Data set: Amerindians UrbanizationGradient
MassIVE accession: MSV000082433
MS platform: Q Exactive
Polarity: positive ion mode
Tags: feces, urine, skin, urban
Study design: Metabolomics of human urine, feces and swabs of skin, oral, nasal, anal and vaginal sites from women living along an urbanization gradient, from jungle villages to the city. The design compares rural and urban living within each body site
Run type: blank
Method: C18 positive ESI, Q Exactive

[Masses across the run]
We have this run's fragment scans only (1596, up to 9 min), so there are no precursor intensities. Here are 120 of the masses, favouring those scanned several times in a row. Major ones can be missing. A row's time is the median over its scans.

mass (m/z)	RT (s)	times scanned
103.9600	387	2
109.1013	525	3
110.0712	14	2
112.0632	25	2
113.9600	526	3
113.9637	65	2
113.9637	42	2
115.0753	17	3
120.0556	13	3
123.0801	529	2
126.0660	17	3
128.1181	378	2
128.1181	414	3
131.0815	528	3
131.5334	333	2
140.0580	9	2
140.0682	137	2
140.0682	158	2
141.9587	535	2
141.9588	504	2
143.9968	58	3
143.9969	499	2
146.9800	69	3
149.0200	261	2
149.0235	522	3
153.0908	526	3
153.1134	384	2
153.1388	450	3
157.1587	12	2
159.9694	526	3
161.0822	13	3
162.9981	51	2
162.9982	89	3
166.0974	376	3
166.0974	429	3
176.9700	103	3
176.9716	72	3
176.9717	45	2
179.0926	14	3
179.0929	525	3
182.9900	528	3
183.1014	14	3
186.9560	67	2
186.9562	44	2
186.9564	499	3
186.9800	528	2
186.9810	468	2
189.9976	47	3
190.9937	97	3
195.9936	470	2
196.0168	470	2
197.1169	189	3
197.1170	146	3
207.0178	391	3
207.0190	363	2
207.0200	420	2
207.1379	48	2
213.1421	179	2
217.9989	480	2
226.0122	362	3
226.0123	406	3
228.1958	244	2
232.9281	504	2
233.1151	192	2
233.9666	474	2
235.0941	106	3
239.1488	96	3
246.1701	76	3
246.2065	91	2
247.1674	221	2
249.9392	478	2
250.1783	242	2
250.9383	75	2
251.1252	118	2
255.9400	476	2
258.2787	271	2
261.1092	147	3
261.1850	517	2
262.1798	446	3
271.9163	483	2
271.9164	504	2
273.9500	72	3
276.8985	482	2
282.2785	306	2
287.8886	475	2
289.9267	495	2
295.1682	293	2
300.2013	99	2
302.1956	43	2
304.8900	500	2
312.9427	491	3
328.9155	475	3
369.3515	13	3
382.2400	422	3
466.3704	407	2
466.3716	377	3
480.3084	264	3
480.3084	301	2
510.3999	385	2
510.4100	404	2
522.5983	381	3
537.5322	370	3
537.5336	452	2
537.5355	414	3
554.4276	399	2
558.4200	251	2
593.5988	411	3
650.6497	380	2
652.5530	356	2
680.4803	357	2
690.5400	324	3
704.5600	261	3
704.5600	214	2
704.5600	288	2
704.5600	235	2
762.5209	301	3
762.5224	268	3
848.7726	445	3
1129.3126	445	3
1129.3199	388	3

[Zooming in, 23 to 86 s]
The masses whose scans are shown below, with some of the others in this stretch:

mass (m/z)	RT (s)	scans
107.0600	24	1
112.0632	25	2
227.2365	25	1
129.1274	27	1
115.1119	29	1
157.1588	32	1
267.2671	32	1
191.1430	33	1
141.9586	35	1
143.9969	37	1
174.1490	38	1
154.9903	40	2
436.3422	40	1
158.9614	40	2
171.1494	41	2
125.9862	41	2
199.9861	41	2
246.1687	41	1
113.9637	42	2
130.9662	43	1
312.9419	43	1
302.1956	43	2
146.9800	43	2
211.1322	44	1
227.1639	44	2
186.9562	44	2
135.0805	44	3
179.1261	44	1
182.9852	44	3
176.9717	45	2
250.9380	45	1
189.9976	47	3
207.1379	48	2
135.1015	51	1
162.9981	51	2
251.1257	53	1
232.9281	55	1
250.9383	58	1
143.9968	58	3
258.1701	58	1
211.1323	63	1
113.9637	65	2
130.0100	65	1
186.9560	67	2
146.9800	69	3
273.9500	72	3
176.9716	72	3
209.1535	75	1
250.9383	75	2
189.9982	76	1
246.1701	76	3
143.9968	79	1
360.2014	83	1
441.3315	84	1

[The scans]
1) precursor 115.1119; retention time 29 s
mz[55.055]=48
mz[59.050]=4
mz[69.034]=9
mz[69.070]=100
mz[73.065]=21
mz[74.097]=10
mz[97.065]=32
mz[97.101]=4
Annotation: Ion C7H15O+, likely [M+H]+ of C7H14O; structure open. Confidence 0.92.
Fragment ions: 97.101 C7H13+ (loss of H2O) | 73.065 C4H9O+ (loss of C3H6) | 69.070 C5H9+ (loss of C2H6O) | 59.050 C3H7O+ (loss of C4H8) | 55.055 C4H7+ (loss of C3H8O)

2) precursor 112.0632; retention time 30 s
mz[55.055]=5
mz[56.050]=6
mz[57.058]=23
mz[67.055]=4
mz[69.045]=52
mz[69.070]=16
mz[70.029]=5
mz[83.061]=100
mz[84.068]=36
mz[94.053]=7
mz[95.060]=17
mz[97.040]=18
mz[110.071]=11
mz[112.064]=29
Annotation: Mass differences fit CO to 84.068. By mass alone: 97.040 C4H5N2O+, 95.060 C5H7N2+, 83.061 C4H7N2+, 70.029 C3H4NO+, 69.045 C3H5N2+, 56.050 C3H6N+.

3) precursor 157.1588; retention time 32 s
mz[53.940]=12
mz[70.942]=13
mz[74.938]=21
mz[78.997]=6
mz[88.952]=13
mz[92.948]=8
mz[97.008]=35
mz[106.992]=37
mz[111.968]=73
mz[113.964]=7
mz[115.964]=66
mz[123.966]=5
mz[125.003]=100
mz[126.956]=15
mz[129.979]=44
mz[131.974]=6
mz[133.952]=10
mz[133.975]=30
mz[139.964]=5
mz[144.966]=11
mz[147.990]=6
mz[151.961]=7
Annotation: Composition C10H21O+; not identified further. This scan alone may not settle the call. Much of the strong signal is not assigned to this ion.

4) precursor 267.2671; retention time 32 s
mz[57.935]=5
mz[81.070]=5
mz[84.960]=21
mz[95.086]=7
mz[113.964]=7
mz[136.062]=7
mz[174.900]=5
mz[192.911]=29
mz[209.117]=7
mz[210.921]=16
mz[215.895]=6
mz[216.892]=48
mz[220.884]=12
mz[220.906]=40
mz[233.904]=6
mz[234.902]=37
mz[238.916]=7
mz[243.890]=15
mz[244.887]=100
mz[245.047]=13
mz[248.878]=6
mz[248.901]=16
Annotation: Best ion formula, uncertain: C18H35O+. This scan alone may not settle the call. Much of the strong signal is not assigned to this ion.

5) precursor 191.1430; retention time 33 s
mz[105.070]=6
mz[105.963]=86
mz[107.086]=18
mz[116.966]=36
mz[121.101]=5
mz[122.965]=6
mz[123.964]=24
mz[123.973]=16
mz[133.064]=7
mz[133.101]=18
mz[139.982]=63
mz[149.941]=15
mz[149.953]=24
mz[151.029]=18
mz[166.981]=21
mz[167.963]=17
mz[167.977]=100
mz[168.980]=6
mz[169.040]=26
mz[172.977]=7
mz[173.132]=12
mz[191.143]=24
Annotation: Composition C13H19O+; not identified further. This scan alone may not settle the call. Much of the strong signal is not assigned to this ion.

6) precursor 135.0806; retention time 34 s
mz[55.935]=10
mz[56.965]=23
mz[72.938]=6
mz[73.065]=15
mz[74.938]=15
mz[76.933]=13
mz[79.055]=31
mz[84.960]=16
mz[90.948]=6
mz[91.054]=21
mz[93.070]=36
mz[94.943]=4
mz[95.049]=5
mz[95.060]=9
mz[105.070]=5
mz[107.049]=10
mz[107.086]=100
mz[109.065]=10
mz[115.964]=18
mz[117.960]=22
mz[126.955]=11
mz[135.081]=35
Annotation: Ion C9H11O+, likely [M+H]+ of C9H10O; structure open. Confidence 0.83.
Chance of each structure for C9H10O [M+H]+: 2-Phenylpropanal, CC(C=O)c1ccccc1 (0.21) | 7-ethylidenecyclohepta-2,5-dien-1-one, CC=C1C=CCC=CC1=O (0.05) | spiro[2.6]nona-6,8-dien-5-one, O=C1C=CC=CC2(CC2)C1 (0.04) | 1,3a,4,6a-tetrahydropentalene-1-carbaldehyde, O=CC1C=CC2CC=CC12 (0.03) | none of these (0.67)
Fragment ions: 135.081 precursor | 109.065 C7H9O+ (loss of C2H2) | 107.086 C8H11+ (loss of CO) | 107.049 C7H7O+ (loss of C2H4) | 105.070 C8H9+ (loss of CH2O) | 95.049 C6H7O+ (loss of C3H4) | 93.070 C7H9+ (loss of C2H2O) | 91.054 C7H7+ (loss of C2H4O) | 79.055 C6H7+ (loss of C3H4O)

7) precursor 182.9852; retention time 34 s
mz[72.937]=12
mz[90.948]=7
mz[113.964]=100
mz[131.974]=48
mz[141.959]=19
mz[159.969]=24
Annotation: Likely inorganic or metal-containing ion. Confidence 0.80.

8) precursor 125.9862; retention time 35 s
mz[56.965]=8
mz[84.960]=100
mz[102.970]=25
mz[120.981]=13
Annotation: Probably not a sample metabolite as such: calcium adduct ion, CaC3H4NO2+. Confidence 0.65.

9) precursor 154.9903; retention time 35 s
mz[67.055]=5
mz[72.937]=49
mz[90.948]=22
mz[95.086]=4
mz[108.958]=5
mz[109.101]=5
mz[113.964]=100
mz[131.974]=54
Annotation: Likely inorganic or metal-containing ion. Confidence 0.80.

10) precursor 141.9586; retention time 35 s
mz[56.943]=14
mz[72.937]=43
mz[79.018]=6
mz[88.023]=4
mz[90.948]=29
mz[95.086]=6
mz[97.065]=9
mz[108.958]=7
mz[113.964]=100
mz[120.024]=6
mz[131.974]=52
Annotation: Likely inorganic or metal-containing ion. Confidence 0.80.

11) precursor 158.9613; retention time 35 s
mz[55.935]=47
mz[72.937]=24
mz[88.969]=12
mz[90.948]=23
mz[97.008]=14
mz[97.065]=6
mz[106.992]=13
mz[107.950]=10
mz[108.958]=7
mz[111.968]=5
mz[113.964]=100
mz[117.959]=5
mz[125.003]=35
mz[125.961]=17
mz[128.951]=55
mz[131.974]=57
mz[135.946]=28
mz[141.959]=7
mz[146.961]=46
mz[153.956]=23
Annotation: Likely salt cluster ion. Confidence 0.80.

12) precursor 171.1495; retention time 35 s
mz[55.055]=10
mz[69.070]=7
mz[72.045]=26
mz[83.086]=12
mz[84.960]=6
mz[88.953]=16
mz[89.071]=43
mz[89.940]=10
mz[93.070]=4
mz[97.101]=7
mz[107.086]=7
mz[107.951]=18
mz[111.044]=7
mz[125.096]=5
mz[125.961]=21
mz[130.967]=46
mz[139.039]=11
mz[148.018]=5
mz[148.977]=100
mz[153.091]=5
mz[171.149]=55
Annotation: Best ion formula, uncertain: C9H19N2O+. Much of the strong signal is not assigned to this ion.

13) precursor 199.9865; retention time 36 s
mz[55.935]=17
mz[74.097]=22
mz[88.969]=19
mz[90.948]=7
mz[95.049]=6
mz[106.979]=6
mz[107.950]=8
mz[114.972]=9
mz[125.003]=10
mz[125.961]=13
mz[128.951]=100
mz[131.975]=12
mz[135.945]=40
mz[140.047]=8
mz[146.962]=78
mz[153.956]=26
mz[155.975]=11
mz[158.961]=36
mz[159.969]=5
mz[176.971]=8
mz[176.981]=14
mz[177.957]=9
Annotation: Likely inorganic or metal-containing ion. Confidence 0.80.

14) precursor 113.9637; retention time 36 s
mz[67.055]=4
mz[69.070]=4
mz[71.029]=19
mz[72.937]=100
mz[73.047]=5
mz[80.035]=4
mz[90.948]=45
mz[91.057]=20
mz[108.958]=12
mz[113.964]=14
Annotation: Probably not a sample metabolite as such: iron adduct ion, FeC2H4NO+. Confidence 0.97.

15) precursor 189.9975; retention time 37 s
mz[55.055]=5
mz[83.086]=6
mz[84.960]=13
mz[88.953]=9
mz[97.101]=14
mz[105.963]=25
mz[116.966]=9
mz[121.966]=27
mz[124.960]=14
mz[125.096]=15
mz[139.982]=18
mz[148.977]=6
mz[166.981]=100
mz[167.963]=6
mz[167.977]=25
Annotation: Likely inorganic or metal-containing ion. Confidence 0.80.

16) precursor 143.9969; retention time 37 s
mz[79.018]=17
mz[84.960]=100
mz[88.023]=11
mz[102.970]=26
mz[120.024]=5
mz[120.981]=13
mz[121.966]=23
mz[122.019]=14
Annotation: Likely inorganic or metal-containing ion. Confidence 0.80.

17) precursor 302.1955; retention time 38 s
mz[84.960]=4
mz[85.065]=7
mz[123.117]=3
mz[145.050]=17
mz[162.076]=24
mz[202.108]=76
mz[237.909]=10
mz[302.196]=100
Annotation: [M+H]+ of C15H27NO5, probably CC1(C)CC(O)CC(C)(C)N1CCOC(=O)CCC(=O)O. Confidence 0.72.
Chance of each structure for C15H27NO5 [M+H]+: CC1(C)CC(O)CC(C)(C)N1CCOC(=O)CCC(=O)O (0.72) | none of these (0.28)
Fragment ions: 302.196 precursor | 202.108 C9H16NO4+ | 162.076 C6H12NO4+ | 145.050 C6H9O4+ | 123.117 C9H15+ | 85.065 C5H9O+

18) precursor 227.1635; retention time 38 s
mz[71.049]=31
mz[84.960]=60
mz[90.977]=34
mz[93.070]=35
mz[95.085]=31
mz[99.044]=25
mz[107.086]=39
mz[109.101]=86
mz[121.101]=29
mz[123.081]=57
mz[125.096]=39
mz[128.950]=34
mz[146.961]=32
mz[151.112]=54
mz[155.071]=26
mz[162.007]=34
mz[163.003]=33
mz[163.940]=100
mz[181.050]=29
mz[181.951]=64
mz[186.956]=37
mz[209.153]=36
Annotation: Best ion formula, uncertain: C13H23O3+. Confidence 0.61.
Fragment ions: 209.153 C13H21O2+ (loss of H2O) | 155.071 C8H11O3+ (loss of C5H12) | 151.112 C10H15O+ (loss of C3H8O2) | 125.096 C8H13O+ | 123.081 C8H11O+ | 121.101 C9H13+ | 109.101 C8H13+ | 107.086 C8H11+ | 99.044 C5H7O2+ | 95.085 C7H11+ | 93.070 C7H9+ | 71.049 C4H7O+

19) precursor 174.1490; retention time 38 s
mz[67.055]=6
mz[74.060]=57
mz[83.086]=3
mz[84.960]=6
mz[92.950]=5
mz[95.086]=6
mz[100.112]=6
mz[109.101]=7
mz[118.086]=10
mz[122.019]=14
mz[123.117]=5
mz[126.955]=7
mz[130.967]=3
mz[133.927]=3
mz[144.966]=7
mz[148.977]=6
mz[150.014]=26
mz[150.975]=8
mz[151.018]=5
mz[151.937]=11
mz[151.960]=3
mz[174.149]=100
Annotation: Tentatively CC1(C)CC(O)CC(C)(C)N1O or a related isomer (C9H19NO2, [M+H]+). Confidence 0.67.
Chance of each structure for C9H19NO2 [M+H]+: CC1(C)CC(O)CC(C)(C)N1O (0.37) | none of these (0.63)
Fragment ions: 174.149 precursor | 118.086 C5H12NO2+ (loss of C4H8) | 109.101 C8H13+ | 100.112 C6H14N+ (loss of C3H6O2) | 95.086 C7H11+ | 83.086 C6H11+ (loss of C3H9NO2) | 74.060 C3H8NO+ | 67.055 C5H7+

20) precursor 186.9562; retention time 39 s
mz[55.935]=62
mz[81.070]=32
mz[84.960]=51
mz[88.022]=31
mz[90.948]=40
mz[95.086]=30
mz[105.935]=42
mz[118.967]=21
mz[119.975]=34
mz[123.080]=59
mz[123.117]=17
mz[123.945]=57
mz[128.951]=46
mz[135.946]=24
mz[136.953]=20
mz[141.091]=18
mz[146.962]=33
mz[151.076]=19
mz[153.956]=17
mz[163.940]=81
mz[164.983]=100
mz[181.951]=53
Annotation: Likely inorganic or metal-containing ion. Confidence 0.80.

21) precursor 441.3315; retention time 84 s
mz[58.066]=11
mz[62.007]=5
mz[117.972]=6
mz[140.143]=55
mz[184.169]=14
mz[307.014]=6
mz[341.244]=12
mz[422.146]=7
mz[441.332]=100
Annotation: Ion C24H45N2O5+, likely [M+H]+ of C24H44N2O5; structure open. Confidence 0.96.
Fragment ions: 441.332 precursor | 341.244 C18H33N2O4+ | 184.169 C11H22NO+ | 140.143 C9H18N+ | 58.066 C3H8N+

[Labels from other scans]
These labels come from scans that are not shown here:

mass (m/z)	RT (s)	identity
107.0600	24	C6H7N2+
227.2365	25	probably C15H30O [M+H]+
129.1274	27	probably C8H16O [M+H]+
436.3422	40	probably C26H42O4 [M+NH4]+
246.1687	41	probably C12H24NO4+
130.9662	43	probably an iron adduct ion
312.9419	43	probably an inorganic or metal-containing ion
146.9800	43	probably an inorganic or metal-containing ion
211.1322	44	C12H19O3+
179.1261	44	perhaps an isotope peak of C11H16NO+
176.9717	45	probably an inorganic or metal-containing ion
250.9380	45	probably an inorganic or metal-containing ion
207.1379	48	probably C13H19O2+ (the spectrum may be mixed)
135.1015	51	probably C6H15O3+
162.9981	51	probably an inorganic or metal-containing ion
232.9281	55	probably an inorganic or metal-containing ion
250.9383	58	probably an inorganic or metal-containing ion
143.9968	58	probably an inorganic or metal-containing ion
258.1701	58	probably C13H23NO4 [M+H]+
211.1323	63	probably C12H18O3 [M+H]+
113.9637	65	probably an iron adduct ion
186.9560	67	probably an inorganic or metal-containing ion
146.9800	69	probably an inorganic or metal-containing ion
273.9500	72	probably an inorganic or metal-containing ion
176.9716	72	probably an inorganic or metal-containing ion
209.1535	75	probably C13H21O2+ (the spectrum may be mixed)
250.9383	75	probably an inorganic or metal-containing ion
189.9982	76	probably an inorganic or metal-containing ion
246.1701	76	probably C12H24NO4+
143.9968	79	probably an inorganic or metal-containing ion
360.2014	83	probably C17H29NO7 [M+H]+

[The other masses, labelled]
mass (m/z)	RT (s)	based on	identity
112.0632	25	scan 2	unknown
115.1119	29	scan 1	probably C7H14O [M+H]+
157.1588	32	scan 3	probably C10H21O+ (the spectrum may be mixed)
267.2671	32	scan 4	tentatively C18H35O+ (the spectrum may be mixed)
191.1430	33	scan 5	probably C13H19O+ (the spectrum may be mixed)
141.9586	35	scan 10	probably an inorganic or metal-containing ion
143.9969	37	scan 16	probably an inorganic or metal-containing ion
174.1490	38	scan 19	tentatively CC1(C)CC(O)CC(C)(C)N1O or an isomer, C9H19NO2 [M+H]+
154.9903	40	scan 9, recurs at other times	probably an inorganic or metal-containing ion (perhaps background, or a peak's tail)
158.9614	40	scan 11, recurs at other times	probably a salt cluster ion (perhaps background, or a peak's tail)
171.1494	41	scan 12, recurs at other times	tentatively C9H19N2O+ (the spectrum may be mixed) (perhaps background, or a peak's tail)
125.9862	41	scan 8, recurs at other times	probably a calcium adduct ion (perhaps background, or a peak's tail)
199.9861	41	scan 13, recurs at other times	probably an inorganic or metal-containing ion (perhaps background, or a peak's tail)
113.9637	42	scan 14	probably an iron adduct ion
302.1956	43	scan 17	likely CC1(C)CC(O)CC(C)(C)N1CCOC(=O)CCC(=O)O, C15H27NO5 [M+H]+, usually a lab contaminant
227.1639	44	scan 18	tentatively C13H23O3+
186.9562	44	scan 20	probably an inorganic or metal-containing ion
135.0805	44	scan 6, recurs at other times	probably C9H10O [M+H]+ (perhaps background, or a peak's tail)
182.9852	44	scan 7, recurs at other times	probably an inorganic or metal-containing ion (perhaps background, or a peak's tail)
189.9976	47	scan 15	probably an inorganic or metal-containing ion
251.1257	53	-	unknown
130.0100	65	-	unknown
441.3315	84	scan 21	probably C24H44N2O5 [M+H]+